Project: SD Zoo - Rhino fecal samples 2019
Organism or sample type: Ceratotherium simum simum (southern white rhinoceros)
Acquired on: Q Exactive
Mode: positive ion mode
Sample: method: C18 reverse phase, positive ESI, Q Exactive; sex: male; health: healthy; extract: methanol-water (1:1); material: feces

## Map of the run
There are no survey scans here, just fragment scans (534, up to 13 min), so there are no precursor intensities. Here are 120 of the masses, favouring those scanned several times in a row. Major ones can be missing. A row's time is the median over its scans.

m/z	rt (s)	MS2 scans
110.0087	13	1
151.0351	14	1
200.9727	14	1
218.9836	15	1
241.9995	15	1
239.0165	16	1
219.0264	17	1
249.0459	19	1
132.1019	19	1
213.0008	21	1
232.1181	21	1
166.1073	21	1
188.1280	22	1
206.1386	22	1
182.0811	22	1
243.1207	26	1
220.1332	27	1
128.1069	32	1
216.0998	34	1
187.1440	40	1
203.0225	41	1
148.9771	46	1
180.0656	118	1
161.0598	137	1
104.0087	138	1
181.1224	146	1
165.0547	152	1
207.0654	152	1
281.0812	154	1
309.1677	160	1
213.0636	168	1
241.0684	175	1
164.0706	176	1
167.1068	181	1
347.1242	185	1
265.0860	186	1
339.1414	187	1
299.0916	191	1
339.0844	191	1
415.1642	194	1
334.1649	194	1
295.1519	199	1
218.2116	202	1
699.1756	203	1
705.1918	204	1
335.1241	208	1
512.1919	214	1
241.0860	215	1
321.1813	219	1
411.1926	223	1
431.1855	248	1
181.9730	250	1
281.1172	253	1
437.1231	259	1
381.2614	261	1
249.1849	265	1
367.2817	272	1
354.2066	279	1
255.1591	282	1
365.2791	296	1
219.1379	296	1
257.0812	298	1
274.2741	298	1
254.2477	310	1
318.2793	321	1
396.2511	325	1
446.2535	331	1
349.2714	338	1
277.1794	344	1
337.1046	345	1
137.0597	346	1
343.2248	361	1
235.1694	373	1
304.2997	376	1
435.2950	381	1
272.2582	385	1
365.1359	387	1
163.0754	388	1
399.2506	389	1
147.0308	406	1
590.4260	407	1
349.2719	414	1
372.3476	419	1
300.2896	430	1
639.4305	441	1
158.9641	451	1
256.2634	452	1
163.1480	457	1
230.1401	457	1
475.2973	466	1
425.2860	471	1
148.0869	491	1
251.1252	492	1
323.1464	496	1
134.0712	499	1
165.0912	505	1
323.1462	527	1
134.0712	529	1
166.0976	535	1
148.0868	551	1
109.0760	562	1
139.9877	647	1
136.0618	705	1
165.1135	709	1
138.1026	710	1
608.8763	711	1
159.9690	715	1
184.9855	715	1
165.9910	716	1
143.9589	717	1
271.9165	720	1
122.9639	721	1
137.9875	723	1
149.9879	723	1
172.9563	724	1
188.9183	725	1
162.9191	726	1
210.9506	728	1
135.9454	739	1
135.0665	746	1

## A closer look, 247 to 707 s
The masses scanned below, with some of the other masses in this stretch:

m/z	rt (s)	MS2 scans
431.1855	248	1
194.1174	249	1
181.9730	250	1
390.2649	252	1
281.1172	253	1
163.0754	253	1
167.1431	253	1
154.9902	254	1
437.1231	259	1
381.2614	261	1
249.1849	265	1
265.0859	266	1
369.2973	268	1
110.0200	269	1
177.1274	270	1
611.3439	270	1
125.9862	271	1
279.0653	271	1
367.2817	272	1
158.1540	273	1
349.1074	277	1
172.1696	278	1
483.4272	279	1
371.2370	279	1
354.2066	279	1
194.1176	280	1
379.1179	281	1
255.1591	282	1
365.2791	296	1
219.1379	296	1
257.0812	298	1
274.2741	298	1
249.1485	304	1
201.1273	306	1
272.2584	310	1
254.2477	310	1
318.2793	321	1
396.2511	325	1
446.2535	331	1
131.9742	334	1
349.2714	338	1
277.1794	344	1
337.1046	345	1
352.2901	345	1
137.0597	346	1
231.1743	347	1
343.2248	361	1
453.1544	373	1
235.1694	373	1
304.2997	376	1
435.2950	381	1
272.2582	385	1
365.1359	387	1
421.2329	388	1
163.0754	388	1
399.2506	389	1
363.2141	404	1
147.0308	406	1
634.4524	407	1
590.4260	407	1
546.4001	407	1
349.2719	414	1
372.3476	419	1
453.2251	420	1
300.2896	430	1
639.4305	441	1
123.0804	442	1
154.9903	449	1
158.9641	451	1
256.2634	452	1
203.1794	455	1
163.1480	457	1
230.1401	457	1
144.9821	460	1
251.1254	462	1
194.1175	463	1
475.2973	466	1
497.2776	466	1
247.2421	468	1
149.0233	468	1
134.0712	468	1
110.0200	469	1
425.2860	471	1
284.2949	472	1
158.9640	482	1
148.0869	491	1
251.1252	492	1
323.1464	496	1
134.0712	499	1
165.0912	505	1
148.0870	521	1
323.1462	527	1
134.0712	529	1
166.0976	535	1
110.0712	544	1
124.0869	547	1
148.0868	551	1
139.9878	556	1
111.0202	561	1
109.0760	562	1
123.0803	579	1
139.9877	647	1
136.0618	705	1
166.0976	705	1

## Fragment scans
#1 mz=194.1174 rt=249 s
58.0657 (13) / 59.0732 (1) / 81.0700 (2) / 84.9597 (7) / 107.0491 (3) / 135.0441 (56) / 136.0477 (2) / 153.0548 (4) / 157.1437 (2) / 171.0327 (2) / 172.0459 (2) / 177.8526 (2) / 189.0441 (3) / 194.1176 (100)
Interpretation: [M]+ of C11H16NO2; best candidate, uncertain: (4-carboxyphenyl)methyl-trimethylazanium, C[N+](C)(C)Cc1ccc(C(=O)O)cc1. Estimated probability 0.55.
Annotated peaks:
58.0657 C3H8N+
107.0491 C7H7O+ (C4H9NO lost)
135.0441 C8H7O2+ (C3H9N lost)
194.1176 precursor
Ranked candidates for C11H16NO2 [M]+:
(4-carboxyphenyl)methyl-trimethylazanium, C[N+](C)(C)Cc1ccc(C(=O)O)cc1 (55%)
(3-carboxyphenyl)methyl-trimethylazanium, C[N+](C)(C)Cc1cccc(C(=O)O)c1 (6%)
other (39%)

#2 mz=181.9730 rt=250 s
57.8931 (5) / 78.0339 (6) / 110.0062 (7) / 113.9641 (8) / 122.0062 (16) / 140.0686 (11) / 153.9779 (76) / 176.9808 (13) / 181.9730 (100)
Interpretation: Ion C7H4NOS2+, likely [M+H]+ of C7H3NOS2; structure open. Estimated probability 0.74.
Annotated peaks:
78.0339 C5H4N+
110.0062 C5H4NS+ (C2OS lost)
122.0062 C6H4NS+ (COS lost)
153.9779 C6H4NS2+ (CO lost)
181.9730 precursor

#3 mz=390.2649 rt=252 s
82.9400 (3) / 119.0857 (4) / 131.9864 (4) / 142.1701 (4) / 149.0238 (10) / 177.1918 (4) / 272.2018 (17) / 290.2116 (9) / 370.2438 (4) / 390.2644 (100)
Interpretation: Tentative composition C23H36NO4+. A better scan would help confirm this. Estimated probability 0.84.
Annotated peaks:
119.0857 C9H11+
149.0238 C8H5O3+
272.2018 C18H26NO+
290.2116 C18H28NO2+
390.2644 precursor

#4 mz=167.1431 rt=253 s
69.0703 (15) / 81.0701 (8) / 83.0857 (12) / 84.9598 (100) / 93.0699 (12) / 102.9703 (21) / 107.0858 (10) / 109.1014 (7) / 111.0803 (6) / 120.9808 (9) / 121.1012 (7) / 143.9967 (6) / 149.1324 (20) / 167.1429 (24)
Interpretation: Ion formula C11H19O+; adduct and structure open. Much of the strong signal is not assigned to this ion.

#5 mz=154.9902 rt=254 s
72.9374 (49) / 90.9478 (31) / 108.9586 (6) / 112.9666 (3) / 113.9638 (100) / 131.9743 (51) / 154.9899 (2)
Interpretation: Reads as inorganic or metal-containing ion. Estimated probability 0.80.

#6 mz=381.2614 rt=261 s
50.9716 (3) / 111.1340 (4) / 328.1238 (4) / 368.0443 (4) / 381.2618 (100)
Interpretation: Tentative composition C20H38NaO5+. A better scan would help confirm this.

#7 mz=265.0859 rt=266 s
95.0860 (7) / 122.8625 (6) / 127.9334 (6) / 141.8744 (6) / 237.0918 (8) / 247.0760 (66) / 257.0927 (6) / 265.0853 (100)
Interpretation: Ion formula C17H13O3+; adduct and structure open. Estimated probability 0.96.
Annotated peaks:
237.0918 C16H13O2+ (CO lost)
247.0760 C17H11O2+ (H2O lost)
265.0853 precursor

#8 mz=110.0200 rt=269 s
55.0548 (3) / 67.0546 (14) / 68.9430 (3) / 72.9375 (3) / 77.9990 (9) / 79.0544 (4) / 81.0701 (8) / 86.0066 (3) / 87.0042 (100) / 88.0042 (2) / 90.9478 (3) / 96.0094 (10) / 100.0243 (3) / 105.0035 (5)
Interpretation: Unassigned.

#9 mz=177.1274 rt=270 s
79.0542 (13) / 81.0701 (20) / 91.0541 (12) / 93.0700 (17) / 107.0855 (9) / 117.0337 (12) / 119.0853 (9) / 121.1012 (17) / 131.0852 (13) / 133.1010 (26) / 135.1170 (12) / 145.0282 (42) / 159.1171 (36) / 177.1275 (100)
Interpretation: Ion formula C12H17O+; adduct and structure open. Estimated probability 1.00.
Annotated peaks:
79.0542 C6H7+ (C6H10O lost)
81.0701 C6H9+ (C6H8O lost)
91.0541 C7H7+ (C5H10O lost)
93.0700 C7H9+ (C5H8O lost)
107.0855 C8H11+ (C4H6O lost)
119.0853 C9H11+ (C3H6O lost)
121.1012 C9H13+ (C3H4O lost)
131.0852 C10H11+ (C2H6O lost)
133.1010 C10H13+ (C2H4O lost)
135.1170 C10H15+ (C2H2O lost)
159.1171 C12H15+ (H2O lost)
177.1275 precursor

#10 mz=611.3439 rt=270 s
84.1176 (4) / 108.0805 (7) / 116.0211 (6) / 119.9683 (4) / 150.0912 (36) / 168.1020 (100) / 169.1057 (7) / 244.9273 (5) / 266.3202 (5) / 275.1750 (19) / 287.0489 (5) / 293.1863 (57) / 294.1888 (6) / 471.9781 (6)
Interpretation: Ion C33H47N4O7+, likely [M+H]+ of C33H46N4O7; structure open. A better scan would help confirm this. Estimated probability 0.79.
Annotated peaks:
108.0805 C7H10N+
150.0912 C9H12NO+
168.1020 C9H14NO2+
275.1750 C16H23N2O2+
293.1863 C16H25N2O3+

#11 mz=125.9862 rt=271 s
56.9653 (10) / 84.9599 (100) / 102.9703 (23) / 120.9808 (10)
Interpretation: Reads as calcium adduct ion (CaC3H4NO2+). Estimated probability 0.65.

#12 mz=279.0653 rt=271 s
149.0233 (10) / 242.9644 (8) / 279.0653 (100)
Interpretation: Tentative composition C17H11O4+. A better scan would help confirm this. Estimated probability 0.84.
Annotated peaks:
149.0233 C8H5O3+
279.0653 precursor

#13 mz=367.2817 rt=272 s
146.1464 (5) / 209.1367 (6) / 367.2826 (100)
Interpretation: Tentative composition C20H40NaO4+. A better scan would help confirm this.

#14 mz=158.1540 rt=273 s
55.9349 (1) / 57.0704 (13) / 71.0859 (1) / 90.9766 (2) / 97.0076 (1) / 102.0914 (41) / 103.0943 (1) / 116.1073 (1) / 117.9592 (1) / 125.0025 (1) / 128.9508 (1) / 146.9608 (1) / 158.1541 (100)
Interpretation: Ion C9H20NO+, likely [M+H]+ of C9H19NO; structure open. Estimated probability 0.97.
Annotated peaks:
57.0704 C4H9+
102.0914 C5H12NO+ (C4H8 lost)
158.1541 precursor

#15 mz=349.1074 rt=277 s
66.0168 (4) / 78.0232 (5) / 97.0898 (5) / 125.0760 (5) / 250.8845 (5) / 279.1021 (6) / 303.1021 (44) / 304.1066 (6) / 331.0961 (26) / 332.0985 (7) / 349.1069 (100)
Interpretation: Ion formula C21H17O5+; adduct and structure open. A better scan would help confirm this. Estimated probability 0.91.
Annotated peaks:
279.1021 C18H15O3+ (C3H2O2 lost)
303.1021 C20H15O3+ (CH2O2 lost)
331.0961 C21H15O4+ (H2O lost)
349.1069 precursor
Ranked candidates for C21H16O5 [M+H]+:
Cc1cc2oc(=O)c(CC(=O)O)c(C)c2c2occ(-c3ccccc3)c12 (18%)
Cc1c(CC(=O)O)c(=O)oc2c(C)c3occ(-c4ccccc4)c3cc12 (11%)
Cc1ccc(-c2coc3cc4oc(=O)c(CC(=O)O)c(C)c4cc23)cc1 (3%)
other (68%)

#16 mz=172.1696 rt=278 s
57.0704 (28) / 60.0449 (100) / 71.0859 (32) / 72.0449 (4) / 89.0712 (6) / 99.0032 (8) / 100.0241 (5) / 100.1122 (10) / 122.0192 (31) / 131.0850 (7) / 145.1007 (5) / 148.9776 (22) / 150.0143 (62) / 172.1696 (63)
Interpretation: Ion C10H22NO+, likely [M+H]+ of C10H21NO; structure open. Estimated probability 0.97.
Annotated peaks:
57.0704 C4H9+
60.0449 C2H6NO+
71.0859 C5H11+
72.0449 C3H6NO+
100.1122 C6H14N+ (C4H8O lost)
172.1696 precursor
Ranked candidates for C10H21NO [M+H]+:
N-octan-3-ylacetamide, CCCCCC(CC)NC(C)=O (10%)
other (90%)

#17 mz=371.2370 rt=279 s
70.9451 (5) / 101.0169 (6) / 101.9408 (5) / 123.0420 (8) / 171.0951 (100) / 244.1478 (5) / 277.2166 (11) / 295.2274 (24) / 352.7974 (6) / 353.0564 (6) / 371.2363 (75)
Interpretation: Tentative formulas, best first: C19H35N2O3S+, score 0.09.

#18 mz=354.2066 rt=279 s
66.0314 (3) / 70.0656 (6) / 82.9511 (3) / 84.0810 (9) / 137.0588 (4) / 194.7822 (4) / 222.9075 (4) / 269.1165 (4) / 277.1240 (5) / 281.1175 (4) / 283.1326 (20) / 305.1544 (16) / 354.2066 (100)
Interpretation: Ion formula C22H28NO3+; adduct and structure open. Estimated probability 0.98.
Annotated peaks:
70.0656 C4H8N+
84.0810 C5H10N+
269.1165 C17H17O3+ (C5H11N lost)
281.1175 C18H17O3+ (C4H11N lost)
283.1326 C18H19O3+ (C4H9N lost)
305.1544 C21H21O2+
354.2066 precursor

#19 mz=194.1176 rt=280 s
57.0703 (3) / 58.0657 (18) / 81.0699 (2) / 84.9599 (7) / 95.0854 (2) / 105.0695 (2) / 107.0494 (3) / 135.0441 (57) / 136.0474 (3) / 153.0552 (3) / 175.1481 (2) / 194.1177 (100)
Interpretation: [M]+ of C11H16NO2; best candidate, uncertain: (4-carboxyphenyl)methyl-trimethylazanium, C[N+](C)(C)Cc1ccc(C(=O)O)cc1. Estimated probability 0.56.
Annotated peaks:
57.0703 C4H9+
58.0657 C3H8N+
107.0494 C7H7O+ (C4H9NO lost)
135.0441 C8H7O2+ (C3H9N lost)
194.1177 precursor
Ranked candidates for C11H16NO2 [M]+:
(4-carboxyphenyl)methyl-trimethylazanium, C[N+](C)(C)Cc1ccc(C(=O)O)cc1 (56%)
(3-carboxyphenyl)methyl-trimethylazanium, C[N+](C)(C)Cc1cccc(C(=O)O)c1 (6%)
other (38%)

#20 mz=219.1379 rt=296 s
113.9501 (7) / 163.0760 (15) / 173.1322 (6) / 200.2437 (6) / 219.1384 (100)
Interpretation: Ion formula C14H19O2+; adduct and structure open. Estimated probability 0.99.
Annotated peaks:
163.0760 C10H11O2+ (C4H8 lost)
173.1322 C13H17+ (CH2O2 lost)
219.1384 precursor
Ranked candidates for C14H18O2 [M+H]+:
2-[4-(3-methylbut-3-enyl)phenyl]propanoic acid, C=C(C)CCc1ccc(C(C)C(=O)O)cc1 (7%)
2-[4-(3-methylbut-2-enyl)phenyl]propanoic acid, CC(C)=CCc1ccc(C(C)C(=O)O)cc1 (5%)
other (88%)

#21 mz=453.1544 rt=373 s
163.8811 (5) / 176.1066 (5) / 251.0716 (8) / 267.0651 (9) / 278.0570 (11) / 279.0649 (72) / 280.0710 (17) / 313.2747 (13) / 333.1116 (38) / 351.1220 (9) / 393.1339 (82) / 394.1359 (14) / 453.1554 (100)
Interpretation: Ion C25H25O8+, likely [M+H]+ of C25H24O8; structure open. Estimated probability 0.71. Likely class: Flavonoids.
Annotated peaks:
267.0651 C16H11O4+
278.0570 C17H10O4+•
279.0649 C17H11O4+
333.1116 C21H17O4+
351.1220 C21H19O5+
393.1339 C23H21O6+ (C2H4O2 lost)
453.1554 precursor

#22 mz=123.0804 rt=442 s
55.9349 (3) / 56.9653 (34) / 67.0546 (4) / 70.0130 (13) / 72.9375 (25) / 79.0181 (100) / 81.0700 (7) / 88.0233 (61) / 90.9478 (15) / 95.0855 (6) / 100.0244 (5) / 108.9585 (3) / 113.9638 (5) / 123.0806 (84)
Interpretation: Ion C8H11O+, likely [M+H]+ of C8H10O; structure open.

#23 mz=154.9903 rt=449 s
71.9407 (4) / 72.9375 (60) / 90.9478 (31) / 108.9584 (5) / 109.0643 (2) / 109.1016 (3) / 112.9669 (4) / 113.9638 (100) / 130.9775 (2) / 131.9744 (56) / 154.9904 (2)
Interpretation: Reads as inorganic or metal-containing ion. Estimated probability 0.80.

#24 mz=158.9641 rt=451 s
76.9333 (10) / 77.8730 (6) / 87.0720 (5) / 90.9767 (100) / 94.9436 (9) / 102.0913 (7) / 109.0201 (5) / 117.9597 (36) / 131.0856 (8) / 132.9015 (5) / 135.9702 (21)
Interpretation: Reads as salt cluster ion. Estimated probability 0.80.

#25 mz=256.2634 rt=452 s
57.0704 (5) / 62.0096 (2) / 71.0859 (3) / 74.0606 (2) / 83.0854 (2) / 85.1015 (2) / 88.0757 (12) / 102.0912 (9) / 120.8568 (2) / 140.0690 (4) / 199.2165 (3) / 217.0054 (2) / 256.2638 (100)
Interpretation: [M+H]+ of C16H33NO; probably Palmitamide, CCCCCCCCCCCCCCCC(N)=O or a near isomer. Estimated probability 0.90.
Annotated peaks:
57.0704 C4H9+
71.0859 C5H11+
74.0606 C3H8NO+
83.0854 C6H11+
85.1015 C6H13+
88.0757 C4H10NO+
102.0912 C5H12NO+
256.2638 precursor

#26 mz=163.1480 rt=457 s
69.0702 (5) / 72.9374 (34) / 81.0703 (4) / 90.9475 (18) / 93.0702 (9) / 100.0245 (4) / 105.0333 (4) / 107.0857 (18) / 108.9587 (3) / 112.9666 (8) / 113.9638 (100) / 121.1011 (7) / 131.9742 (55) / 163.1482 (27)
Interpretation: Ion formula C12H19+; adduct and structure open. A better scan would help confirm this. Much of the strong signal is not assigned to this ion.

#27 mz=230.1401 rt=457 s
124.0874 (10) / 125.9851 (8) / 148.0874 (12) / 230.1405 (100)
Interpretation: Tentative composition C12H16N5+. Estimated probability 0.50.
Annotated peaks:
124.0874 C6H10N3+
148.0874 C8H10N3+ (C4H6N2 lost)
230.1405 precursor

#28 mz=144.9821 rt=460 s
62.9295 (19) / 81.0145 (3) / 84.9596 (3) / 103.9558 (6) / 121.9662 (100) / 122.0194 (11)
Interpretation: Reads as inorganic or metal-containing ion. Estimated probability 0.80.

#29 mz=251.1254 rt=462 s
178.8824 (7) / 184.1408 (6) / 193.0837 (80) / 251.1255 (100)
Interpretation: Tentative composition C12H20NaO4+. Estimated probability 0.88.
Annotated peaks:
193.0837 C9H14NaO3+ (C3H6O lost)
251.1255 precursor

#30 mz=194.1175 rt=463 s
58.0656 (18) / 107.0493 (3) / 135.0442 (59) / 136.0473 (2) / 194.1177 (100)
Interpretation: [M]+ of C11H16NO2; best candidate, uncertain: (4-carboxyphenyl)methyl-trimethylazanium, C[N+](C)(C)Cc1ccc(C(=O)O)cc1. Estimated probability 0.58.
Annotated peaks:
58.0656 C3H8N+
107.0493 C7H7O+ (C4H9NO lost)
135.0442 C8H7O2+ (C3H9N lost)
194.1177 precursor
Ranked candidates for C11H16NO2 [M]+:
(4-carboxyphenyl)methyl-trimethylazanium, C[N+](C)(C)Cc1ccc(C(=O)O)cc1 (58%)
(3-carboxyphenyl)methyl-trimethylazanium, C[N+](C)(C)Cc1cccc(C(=O)O)c1 (6%)
other (36%)

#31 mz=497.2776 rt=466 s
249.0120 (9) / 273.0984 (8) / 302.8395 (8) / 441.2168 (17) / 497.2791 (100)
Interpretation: Tentative composition C28H43NaO4P+. This ion alone may not settle the call.

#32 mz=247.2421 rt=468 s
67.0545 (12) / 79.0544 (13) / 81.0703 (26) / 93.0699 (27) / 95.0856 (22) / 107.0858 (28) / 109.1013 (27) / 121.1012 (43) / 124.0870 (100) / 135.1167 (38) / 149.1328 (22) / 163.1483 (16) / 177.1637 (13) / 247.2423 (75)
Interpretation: Ion formula C18H31+; adduct and structure open. Estimated probability 1.00.
Annotated peaks:
67.0545 C5H7+
79.0544 C6H7+
81.0703 C6H9+
93.0699 C7H9+
95.0856 C7H11+
107.0858 C8H11+
109.1013 C8H13+
121.1012 C9H13+
135.1167 C10H15+
149.1328 C11H17+ (C7H14 lost)
163.1483 C12H19+ (C6H12 lost)
177.1637 C13H21+ (C5H10 lost)
247.2423 precursor
Ranked candidates:
octadeca-7,9,12-trien-6-ol, CCCCCC=CCC=CC=CC(O)CCCCC as [M+H-H2O]+ (16%)
octadeca-9,12,15-trien-8-ol, CCC=CCC=CCC=CC(O)CCCCCCC as [M+H-H2O]+ (8%)
octadeca-3,6,9,12-tetraene, CCC=CCC=CCC=CCC=CCCCCC as [M+H]+ (6%)
other (70%)

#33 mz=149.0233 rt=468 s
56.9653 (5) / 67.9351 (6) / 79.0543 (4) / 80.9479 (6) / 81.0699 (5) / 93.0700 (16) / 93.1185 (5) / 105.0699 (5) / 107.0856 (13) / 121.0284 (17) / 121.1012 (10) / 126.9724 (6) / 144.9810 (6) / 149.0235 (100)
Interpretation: Tentative composition C8H5O3+.

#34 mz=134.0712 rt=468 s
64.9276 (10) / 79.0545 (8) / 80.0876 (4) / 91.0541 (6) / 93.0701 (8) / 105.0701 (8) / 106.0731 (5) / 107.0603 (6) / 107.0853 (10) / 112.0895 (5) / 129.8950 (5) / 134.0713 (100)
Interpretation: Tentative composition C7H8N3+. A better scan would help confirm this.

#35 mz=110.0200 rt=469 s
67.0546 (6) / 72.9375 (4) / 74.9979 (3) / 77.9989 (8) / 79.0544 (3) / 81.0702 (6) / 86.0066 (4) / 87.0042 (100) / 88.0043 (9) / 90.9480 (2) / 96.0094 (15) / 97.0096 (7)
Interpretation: No annotation.

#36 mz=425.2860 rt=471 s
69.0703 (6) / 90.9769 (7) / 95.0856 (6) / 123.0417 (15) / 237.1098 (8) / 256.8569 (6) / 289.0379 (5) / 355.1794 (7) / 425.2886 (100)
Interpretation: Tentative composition C22H42NaO6+. A better scan would help confirm this. Estimated probability 0.88.
Annotated peaks:
69.0703 C5H9+
95.0856 C7H11+
123.0417 C5H8NaO2+
237.1098 C11H18NaO4+
425.2886 precursor
Ranked candidates for C22H42O6 [M+Na]+:
Span 40, CCCCCCCCCCCCCCCC(=O)OCC(O)C1OCC(O)C1O (22%)
other (78%)

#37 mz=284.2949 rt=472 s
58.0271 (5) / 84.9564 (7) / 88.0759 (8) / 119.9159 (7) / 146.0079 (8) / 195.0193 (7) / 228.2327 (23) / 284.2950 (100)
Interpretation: Ion C18H38NO+, likely [M+H]+ of C18H37NO; structure open.

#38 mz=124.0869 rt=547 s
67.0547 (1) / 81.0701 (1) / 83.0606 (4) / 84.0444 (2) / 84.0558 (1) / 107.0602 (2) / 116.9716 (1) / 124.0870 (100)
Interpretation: Ion formula C6H10N3+; adduct and structure open. Estimated probability 1.00. Likely class: Diazines.
Annotated peaks:
67.0547 C5H7+ (CH3N3 lost)
83.0606 C4H7N2+ (C2H3N lost)
84.0558 C3H6N3+ (C3H4 lost)
107.0602 C6H7N2+ (NH3 lost)
124.0870 precursor

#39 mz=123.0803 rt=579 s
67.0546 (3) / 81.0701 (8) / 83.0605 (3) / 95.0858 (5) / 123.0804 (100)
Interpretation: Ion C8H11O+, likely [M+H]+ of C8H10O; structure open. Estimated probability 0.96.
Annotated peaks:
67.0546 C5H7+ (C3H4O lost)
81.0701 C6H9+ (C2H2O lost)
95.0858 C7H11+ (CO lost)
123.0804 precursor
Ranked candidates for C8H10O [M+H]+:
4-Ethylphenol, CCc1ccc(O)cc1 (10%)
2,6-Xylenol, Cc1cccc(C)c1O (3%)
2-Phenylethanol, OCCc1ccccc1 (3%)
other (84%)

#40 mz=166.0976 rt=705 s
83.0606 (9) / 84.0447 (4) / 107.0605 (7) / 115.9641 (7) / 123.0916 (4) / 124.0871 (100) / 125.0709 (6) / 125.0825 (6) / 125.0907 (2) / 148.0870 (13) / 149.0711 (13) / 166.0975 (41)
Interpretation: Ion formula C8H12N3O+; adduct and structure open. Estimated probability 1.00.
Annotated peaks:
83.0606 C4H7N2+ (C4H5NO lost)
107.0605 C6H7N2+ (C2H5NO lost)
123.0916 C7H11N2+ (HNCO lost)
124.0871 C6H10N3+ (C2H2O lost)
125.0709 C6H9N2O+ (C2H3N lost)
148.0870 C8H10N3+ (H2O lost)
149.0711 C8H9N2O+ (NH3 lost)
166.0975 precursor

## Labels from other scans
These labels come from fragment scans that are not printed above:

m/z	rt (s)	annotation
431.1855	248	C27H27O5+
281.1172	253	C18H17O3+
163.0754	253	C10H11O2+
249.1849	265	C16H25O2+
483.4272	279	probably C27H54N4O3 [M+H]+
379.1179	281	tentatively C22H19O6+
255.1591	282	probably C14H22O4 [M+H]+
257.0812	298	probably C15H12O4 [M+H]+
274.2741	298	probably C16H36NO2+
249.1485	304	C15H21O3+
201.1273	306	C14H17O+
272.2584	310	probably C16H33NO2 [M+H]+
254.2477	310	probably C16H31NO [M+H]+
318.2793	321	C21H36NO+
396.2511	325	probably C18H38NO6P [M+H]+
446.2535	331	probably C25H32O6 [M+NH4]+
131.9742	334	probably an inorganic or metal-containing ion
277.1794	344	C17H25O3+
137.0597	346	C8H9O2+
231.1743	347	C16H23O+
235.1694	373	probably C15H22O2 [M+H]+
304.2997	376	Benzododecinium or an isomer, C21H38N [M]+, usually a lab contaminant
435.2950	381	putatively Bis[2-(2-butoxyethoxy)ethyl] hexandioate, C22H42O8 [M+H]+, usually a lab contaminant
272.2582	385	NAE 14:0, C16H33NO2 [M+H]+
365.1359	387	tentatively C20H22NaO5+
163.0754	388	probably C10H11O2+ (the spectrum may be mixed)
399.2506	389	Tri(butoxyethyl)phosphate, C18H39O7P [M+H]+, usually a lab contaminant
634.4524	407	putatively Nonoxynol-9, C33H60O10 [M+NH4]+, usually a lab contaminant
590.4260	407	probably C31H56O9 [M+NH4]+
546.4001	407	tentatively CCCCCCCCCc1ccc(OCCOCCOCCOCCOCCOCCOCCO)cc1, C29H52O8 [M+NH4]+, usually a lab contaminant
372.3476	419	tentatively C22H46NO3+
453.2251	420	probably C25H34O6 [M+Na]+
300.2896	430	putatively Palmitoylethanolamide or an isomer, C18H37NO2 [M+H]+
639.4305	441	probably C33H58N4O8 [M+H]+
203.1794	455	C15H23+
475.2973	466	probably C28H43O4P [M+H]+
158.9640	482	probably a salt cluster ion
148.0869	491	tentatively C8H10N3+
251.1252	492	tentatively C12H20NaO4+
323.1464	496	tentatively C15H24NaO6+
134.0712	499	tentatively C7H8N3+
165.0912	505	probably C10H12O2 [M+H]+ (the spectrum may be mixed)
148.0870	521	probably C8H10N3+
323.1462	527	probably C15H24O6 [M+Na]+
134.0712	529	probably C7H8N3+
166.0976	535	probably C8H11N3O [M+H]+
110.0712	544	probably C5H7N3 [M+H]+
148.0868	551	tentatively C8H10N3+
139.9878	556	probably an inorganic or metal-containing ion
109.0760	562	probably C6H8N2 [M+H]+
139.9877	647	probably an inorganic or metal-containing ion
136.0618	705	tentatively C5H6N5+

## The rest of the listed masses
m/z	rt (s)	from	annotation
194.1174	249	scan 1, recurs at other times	tentatively (4-carboxyphenyl)methyl-trimethylazanium, C11H16NO2 [M]+, usually a lab contaminant (perhaps background, or a peak's tail)
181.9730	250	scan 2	probably C7H3NOS2 [M+H]+
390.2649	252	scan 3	tentatively C23H36NO4+
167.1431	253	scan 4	probably C11H19O+ (the spectrum may be mixed)
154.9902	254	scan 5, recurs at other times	probably an inorganic or metal-containing ion (perhaps background, or a peak's tail)
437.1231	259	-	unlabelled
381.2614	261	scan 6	tentatively C20H38NaO5+
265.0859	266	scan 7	C17H13O3+
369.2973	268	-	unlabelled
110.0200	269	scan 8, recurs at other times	unlabelled (perhaps background, or a peak's tail)
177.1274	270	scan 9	C12H17O+
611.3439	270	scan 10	probably C33H46N4O7 [M+H]+
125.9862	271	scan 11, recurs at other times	probably a calcium adduct ion (perhaps background, or a peak's tail)
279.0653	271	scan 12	tentatively C17H11O4+
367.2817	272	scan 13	tentatively C20H40NaO4+
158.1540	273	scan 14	probably C9H19NO [M+H]+
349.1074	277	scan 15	probably C21H17O5+
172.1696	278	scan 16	probably C10H21NO [M+H]+
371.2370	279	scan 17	unlabelled
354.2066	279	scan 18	C22H28NO3+
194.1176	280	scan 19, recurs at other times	tentatively (4-carboxyphenyl)methyl-trimethylazanium, C11H16NO2 [M]+, usually a lab contaminant (perhaps background, or a peak's tail)
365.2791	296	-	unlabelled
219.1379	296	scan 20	C14H19O2+
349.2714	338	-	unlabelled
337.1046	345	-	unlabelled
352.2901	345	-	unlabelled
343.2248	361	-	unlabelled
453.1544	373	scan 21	probably C25H24O8 [M+H]+
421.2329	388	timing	probably [M+Na]+ of the molecule that gives 399.2506 (Tri(butoxyethyl)phosphate), usually a lab contaminant
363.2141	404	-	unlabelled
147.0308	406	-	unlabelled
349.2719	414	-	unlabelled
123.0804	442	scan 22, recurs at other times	probably C8H10O [M+H]+ (perhaps background, or a peak's tail)
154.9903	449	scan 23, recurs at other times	probably an inorganic or metal-containing ion (perhaps background, or a peak's tail)
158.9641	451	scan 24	probably a salt cluster ion
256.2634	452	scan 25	likely Palmitamide or an isomer, C16H33NO [M+H]+, usually a lab contaminant
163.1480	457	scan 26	probably C12H19+ (the spectrum may be mixed)
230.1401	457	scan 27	tentatively C12H16N5+
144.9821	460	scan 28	probably an inorganic or metal-containing ion
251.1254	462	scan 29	tentatively C12H20NaO4+
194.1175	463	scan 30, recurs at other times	tentatively (4-carboxyphenyl)methyl-trimethylazanium, C11H16NO2 [M]+, usually a lab contaminant (perhaps background, or a peak's tail)
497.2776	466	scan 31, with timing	probably [M+Na]+ of the molecule that gives 475.2973 (C28H43O4P)
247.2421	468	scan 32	C18H31+
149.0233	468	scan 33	tentatively C8H5O3+
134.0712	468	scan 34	tentatively C7H8N3+
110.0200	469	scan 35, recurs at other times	unlabelled (perhaps background, or a peak's tail)
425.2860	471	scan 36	tentatively C22H42NaO6+
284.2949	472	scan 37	probably C18H37NO [M+H]+
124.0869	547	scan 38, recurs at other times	C6H10N3+ (perhaps background, or a peak's tail)
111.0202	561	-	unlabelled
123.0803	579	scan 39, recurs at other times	probably C8H10O [M+H]+ (perhaps background, or a peak's tail)
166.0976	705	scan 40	C8H12N3O+

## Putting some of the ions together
- At 389 s, 2 masses probably come from one molecule, Tri(butoxyethyl)phosphate (C18H39O7P), usually a lab contaminant: 399.2506 [M+H]+ and 421.2329 [M+Na]+.
- At 466 s, 2 masses probably come from one molecule, C28H43O4P: 475.2973 [M+H]+ and 497.2776 [M+Na]+.